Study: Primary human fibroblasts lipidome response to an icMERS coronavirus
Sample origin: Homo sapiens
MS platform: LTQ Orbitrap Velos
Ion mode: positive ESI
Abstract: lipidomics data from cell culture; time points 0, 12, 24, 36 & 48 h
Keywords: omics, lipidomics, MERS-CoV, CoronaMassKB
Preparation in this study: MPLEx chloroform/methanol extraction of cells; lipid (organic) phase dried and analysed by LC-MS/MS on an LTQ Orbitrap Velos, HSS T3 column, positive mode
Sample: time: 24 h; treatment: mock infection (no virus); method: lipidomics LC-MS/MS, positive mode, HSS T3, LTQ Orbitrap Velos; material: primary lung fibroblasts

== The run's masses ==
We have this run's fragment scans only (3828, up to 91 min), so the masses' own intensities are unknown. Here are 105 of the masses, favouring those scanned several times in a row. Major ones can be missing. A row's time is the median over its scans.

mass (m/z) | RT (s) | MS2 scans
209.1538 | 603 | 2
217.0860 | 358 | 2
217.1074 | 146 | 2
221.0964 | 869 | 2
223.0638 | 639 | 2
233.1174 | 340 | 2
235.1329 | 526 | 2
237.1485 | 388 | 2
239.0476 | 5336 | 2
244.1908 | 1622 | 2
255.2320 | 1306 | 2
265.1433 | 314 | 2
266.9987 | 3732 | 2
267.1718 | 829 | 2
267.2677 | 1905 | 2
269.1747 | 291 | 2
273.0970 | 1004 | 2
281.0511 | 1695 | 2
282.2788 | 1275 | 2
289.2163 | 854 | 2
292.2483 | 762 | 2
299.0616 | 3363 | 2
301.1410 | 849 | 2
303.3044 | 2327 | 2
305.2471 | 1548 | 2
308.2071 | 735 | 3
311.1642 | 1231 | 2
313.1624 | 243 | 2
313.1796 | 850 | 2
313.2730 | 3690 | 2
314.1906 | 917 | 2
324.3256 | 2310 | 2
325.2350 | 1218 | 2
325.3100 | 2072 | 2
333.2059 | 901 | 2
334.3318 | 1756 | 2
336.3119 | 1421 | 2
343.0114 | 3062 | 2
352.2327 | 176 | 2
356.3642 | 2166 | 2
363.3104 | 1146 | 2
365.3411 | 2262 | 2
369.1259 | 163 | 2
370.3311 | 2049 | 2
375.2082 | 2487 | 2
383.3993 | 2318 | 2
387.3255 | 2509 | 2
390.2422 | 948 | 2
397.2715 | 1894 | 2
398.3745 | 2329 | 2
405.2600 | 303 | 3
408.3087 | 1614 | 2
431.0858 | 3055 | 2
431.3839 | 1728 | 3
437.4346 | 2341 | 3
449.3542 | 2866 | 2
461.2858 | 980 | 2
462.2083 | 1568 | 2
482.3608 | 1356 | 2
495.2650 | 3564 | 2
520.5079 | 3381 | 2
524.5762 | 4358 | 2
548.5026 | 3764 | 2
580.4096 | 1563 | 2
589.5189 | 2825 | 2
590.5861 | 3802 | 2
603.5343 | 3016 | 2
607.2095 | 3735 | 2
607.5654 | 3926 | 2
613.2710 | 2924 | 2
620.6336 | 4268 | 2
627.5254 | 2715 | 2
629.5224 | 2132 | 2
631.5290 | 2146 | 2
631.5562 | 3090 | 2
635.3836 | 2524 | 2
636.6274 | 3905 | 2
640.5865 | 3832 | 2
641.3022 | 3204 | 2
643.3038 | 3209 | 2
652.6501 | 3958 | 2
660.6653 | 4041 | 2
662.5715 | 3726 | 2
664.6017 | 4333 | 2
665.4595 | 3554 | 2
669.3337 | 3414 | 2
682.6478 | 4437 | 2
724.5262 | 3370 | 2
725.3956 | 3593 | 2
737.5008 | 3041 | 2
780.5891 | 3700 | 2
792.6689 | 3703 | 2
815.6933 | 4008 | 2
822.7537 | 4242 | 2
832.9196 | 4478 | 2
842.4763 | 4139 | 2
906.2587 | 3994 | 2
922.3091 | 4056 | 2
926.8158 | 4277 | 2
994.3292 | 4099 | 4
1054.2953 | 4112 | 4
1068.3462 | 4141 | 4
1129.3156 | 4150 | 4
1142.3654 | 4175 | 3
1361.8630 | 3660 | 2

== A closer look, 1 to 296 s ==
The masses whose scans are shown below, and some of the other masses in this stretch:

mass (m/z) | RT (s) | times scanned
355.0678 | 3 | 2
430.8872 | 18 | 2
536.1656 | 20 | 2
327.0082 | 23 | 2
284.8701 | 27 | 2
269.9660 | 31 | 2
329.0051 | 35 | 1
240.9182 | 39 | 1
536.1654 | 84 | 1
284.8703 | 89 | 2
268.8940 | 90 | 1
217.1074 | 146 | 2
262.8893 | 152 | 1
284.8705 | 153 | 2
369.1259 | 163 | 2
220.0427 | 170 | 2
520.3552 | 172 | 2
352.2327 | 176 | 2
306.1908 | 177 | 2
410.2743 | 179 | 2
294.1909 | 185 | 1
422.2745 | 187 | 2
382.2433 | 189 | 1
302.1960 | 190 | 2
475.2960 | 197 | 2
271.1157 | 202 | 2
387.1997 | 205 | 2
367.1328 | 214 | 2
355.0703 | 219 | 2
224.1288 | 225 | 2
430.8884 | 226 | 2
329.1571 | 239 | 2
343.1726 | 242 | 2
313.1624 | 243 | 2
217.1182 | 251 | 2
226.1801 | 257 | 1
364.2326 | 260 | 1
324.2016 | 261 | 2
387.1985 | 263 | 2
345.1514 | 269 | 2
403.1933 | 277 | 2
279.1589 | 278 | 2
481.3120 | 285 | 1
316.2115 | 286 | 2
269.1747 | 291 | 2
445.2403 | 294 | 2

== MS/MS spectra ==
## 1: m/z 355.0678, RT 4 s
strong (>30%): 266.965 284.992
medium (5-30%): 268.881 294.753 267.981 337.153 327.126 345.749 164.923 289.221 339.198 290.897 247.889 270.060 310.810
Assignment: Reads as inorganic or metal-containing ion. Estimated probability 0.65.

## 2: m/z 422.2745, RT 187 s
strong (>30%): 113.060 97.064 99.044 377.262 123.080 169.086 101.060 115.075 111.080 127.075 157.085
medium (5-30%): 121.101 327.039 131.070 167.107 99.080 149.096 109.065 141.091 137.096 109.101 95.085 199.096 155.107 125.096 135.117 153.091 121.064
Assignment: Ion C20H40NO8+, likely [M+NH4]+ of C20H36O8; structure open. Estimated probability 0.94.

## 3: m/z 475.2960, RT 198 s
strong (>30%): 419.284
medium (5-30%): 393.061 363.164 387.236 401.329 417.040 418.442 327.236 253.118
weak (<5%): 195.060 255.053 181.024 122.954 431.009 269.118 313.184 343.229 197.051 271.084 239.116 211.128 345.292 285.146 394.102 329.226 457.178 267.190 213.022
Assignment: Ion formula probably C28H44O4P+. This scan alone may not settle the call. Much of the strong signal is not assigned to this ion.

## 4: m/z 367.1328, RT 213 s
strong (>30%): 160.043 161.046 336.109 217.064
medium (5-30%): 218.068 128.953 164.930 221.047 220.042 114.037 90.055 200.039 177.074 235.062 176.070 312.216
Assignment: Tentatively COC(=O)C(NC(=O)Cc1ccccc1)C1NC(C(=O)O)C(C)(C)S1 (C17H22N2O5S, [M+H]+). This scan alone may not settle the call. Estimated probability 0.64.
Structure candidates for C17H22N2O5S [M+H]+, most likely first: COC(=O)C(NC(=O)Cc1ccccc1)C1NC(C(=O)O)C(C)(C)S1, p=64%; not listed, p=36%

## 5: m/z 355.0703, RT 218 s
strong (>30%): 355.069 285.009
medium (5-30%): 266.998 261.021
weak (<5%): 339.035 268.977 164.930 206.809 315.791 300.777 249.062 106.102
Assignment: Reads as siloxane background ion. Estimated probability 0.95.

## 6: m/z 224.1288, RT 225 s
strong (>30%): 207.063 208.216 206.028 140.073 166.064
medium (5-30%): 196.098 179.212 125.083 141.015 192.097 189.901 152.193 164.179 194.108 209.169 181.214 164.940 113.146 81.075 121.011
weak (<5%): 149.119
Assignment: Ion formula probably C12H18NO3+. This scan alone may not settle the call. Much of the strong signal is not assigned to this ion.

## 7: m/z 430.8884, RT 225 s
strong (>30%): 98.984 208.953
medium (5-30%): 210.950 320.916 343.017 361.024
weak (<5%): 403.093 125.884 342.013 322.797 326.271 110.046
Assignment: Reads as inorganic or metal-containing ion. Estimated probability 0.80.

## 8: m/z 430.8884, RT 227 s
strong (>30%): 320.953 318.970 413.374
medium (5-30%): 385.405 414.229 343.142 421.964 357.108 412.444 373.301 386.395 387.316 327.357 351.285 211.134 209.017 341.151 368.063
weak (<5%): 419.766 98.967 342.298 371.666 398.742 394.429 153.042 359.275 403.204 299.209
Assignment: Reads as inorganic or metal-containing ion. This scan alone may not settle the call. Estimated probability 0.78.

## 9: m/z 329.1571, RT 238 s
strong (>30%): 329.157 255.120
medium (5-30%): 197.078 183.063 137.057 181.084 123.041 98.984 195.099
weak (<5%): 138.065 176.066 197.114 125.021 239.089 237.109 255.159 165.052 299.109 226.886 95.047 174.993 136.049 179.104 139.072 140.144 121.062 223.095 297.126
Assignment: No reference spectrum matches. Candidate ion formulas, none certain: C14H26NaO7+, score 0.12.

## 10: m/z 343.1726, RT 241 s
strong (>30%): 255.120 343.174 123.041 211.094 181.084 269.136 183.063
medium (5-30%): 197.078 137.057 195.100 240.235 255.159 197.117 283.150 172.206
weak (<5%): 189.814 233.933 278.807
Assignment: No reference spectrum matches. Candidate ion formulas, none certain: C15H28NaO7+, score 0.38.

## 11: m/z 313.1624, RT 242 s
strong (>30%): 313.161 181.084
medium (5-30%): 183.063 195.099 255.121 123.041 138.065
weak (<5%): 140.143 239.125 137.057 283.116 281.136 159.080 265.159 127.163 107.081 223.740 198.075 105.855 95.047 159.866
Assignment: Ion C14H26NaO6+, likely [M+Na]+ of C14H26O6; structure open. Estimated probability 0.87.

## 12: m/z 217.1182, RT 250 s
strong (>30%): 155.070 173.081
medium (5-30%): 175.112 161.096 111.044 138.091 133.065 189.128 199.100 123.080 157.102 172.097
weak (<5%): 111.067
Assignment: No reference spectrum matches. Candidate ion formulas, none certain: C9H17N2O4+, score 0.64. Top candidate: [M+H]+ of C9H16N2O4. Under C9H17N2O4+: assigned product ions: 173.081 C8H13O4+, 155.070 C8H11O3+, 111.044 C6H7O2+.

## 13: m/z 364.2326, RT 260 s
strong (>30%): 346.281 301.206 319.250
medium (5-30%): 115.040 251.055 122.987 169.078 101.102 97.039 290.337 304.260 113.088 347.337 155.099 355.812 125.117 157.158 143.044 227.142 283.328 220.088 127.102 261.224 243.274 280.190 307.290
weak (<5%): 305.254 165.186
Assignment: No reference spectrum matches. No formula scored well. Low-mass fragments fit 115.040 C5H7O3+, 97.039 C4H5N2O+.

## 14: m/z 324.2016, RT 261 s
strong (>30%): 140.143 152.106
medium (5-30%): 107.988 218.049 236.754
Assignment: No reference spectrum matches. Candidate ion formulas, none certain: C14H30NO7+, score 0.30. Low-mass fragments fit 140.143 C9H18N+.

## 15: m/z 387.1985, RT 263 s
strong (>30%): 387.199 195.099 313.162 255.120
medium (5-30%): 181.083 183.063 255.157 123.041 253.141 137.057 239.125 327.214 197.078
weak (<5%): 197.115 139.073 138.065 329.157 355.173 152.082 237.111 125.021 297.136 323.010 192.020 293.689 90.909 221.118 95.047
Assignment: Ion C17H32NaO8+, likely [M+Na]+ of C17H32O8; structure open. Estimated probability 0.86.

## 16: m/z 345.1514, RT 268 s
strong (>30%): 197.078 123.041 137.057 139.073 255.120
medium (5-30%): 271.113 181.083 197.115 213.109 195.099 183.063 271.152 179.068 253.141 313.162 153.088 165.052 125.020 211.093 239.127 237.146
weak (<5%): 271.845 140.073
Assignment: Fragment formulas: 255.120 C11H20NaO5+, 197.078 C8H14NaO4+, 181.083 C8H14NaO3+, 139.073 C6H12NaO2+, 137.057 C6H10NaO2+, 123.041 C5H8NaO2+. Ion C14H26NaO8+, likely [M+Na]+ of C14H26O8; structure open. Estimated probability 0.77.

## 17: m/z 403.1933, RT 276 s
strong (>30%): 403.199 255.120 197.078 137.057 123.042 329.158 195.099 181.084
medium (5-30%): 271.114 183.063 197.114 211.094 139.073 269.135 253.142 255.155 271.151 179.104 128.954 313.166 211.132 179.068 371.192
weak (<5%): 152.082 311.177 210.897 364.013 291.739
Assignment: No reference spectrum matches. Candidate ion formulas, none certain: C17H32NaO9+, score 0.19. Low-mass fragments fit 152.082 C7H10N3O+.

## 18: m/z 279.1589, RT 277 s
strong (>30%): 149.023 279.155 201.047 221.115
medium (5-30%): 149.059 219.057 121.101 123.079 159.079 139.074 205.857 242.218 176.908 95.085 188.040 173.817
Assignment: Ion C16H23O4+, likely [M+H]+ of C16H22O4; structure open. Estimated probability 0.86.
Structure candidates for C16H22O4 [M+H]+, most likely first: Dibutyl phthalate, CCCCOC(=O)c1ccccc1C(=O)OCCCC, p=19%; Octyl hydrogen phthalate, CCCCCCCCOC(=O)c1ccccc1C(=O)O, p=4%; Diisobutyl phthalate, CC(C)COC(=O)c1ccccc1C(=O)OCC(C)C, p=4%; not listed, p=73%

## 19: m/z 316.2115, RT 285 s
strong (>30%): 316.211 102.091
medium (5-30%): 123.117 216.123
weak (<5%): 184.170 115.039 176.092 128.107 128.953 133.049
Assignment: Ion C16H30NO5+, likely [M+H]+ of C16H29NO5; structure open. Estimated probability 0.89.
Structure candidates for C16H29NO5 [M+H]+, most likely first: COC(=O)CCC(=O)OCCN1C(C)(C)CC(O)CC1(C)C, p=11%; CC1(C)CC(OC(=O)CCCC(=O)O)CC(C)(C)N1CCO (in silico), p=3%; COC(=O)CCC(=O)OC1CC(C)(C)N(CCO)C(C)(C)C1 (in silico), p=3%; not listed, p=83%

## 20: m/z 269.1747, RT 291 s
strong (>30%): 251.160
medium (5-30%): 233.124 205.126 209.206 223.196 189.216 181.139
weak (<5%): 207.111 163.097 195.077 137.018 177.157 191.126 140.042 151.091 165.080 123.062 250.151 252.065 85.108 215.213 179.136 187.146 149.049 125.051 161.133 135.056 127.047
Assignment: The ion is C15H25O4+. This scan alone may not settle the call. Much of the strong signal is not assigned to this ion.

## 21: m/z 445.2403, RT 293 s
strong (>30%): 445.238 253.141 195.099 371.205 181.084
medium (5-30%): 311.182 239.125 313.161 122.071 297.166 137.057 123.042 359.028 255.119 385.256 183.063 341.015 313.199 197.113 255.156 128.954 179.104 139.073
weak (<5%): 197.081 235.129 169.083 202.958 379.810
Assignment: Assigned ions: 253.141 C12H22NaO4+, 195.099 C9H16NaO3+, 181.084 C8H14NaO3+. Ion formula probably C20H38NaO9+. Estimated probability 0.69.

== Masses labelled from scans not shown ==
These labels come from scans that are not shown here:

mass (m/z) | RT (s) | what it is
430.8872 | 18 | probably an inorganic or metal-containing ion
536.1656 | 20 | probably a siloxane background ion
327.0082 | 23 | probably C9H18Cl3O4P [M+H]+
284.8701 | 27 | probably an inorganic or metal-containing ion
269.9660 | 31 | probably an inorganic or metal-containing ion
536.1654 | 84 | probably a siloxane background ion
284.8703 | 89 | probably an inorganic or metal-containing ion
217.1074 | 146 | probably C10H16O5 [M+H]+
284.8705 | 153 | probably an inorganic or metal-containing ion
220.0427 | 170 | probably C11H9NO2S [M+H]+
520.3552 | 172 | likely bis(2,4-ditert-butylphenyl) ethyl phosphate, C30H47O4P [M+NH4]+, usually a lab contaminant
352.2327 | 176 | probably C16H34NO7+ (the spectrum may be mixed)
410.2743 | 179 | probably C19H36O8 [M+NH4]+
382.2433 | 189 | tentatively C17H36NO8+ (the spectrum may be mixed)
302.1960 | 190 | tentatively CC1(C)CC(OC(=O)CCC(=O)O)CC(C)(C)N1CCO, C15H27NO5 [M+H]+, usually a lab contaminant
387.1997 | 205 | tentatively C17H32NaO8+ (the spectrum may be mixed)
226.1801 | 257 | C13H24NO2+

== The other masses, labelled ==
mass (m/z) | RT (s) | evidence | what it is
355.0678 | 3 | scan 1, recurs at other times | probably an inorganic or metal-containing ion (perhaps background, or a peak's tail)
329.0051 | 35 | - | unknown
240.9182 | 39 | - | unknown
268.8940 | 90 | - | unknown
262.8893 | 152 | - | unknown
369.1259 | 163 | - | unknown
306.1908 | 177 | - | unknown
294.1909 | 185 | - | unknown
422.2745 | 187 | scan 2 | probably C20H36O8 [M+NH4]+
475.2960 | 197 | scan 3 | tentatively C28H44O4P+ (the spectrum may be mixed)
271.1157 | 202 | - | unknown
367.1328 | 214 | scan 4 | tentatively COC(=O)C(NC(=O)Cc1ccccc1)C1NC(C(=O)O)C(C)(C)S1, C17H22N2O5S [M+H]+
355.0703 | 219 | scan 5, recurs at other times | probably a siloxane background ion (perhaps background, or a peak's tail)
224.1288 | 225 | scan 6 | tentatively C12H18NO3+ (the spectrum may be mixed)
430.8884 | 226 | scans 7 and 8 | probably an inorganic or metal-containing ion
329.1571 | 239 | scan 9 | unknown
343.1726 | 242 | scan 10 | unknown
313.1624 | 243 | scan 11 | probably C14H26O6 [M+Na]+
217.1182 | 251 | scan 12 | unknown
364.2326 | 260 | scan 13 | unknown
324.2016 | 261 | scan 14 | unknown
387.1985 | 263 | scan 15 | probably C17H32O8 [M+Na]+
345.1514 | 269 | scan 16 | probably C14H26O8 [M+Na]+
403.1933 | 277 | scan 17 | unknown
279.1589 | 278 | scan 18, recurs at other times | probably C16H22O4 [M+H]+ (perhaps background, or a peak's tail)
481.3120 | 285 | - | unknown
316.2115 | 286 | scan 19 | probably C16H29NO5 [M+H]+
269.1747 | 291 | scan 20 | probably C15H25O4+ (the spectrum may be mixed)
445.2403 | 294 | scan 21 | tentatively C20H38NaO9+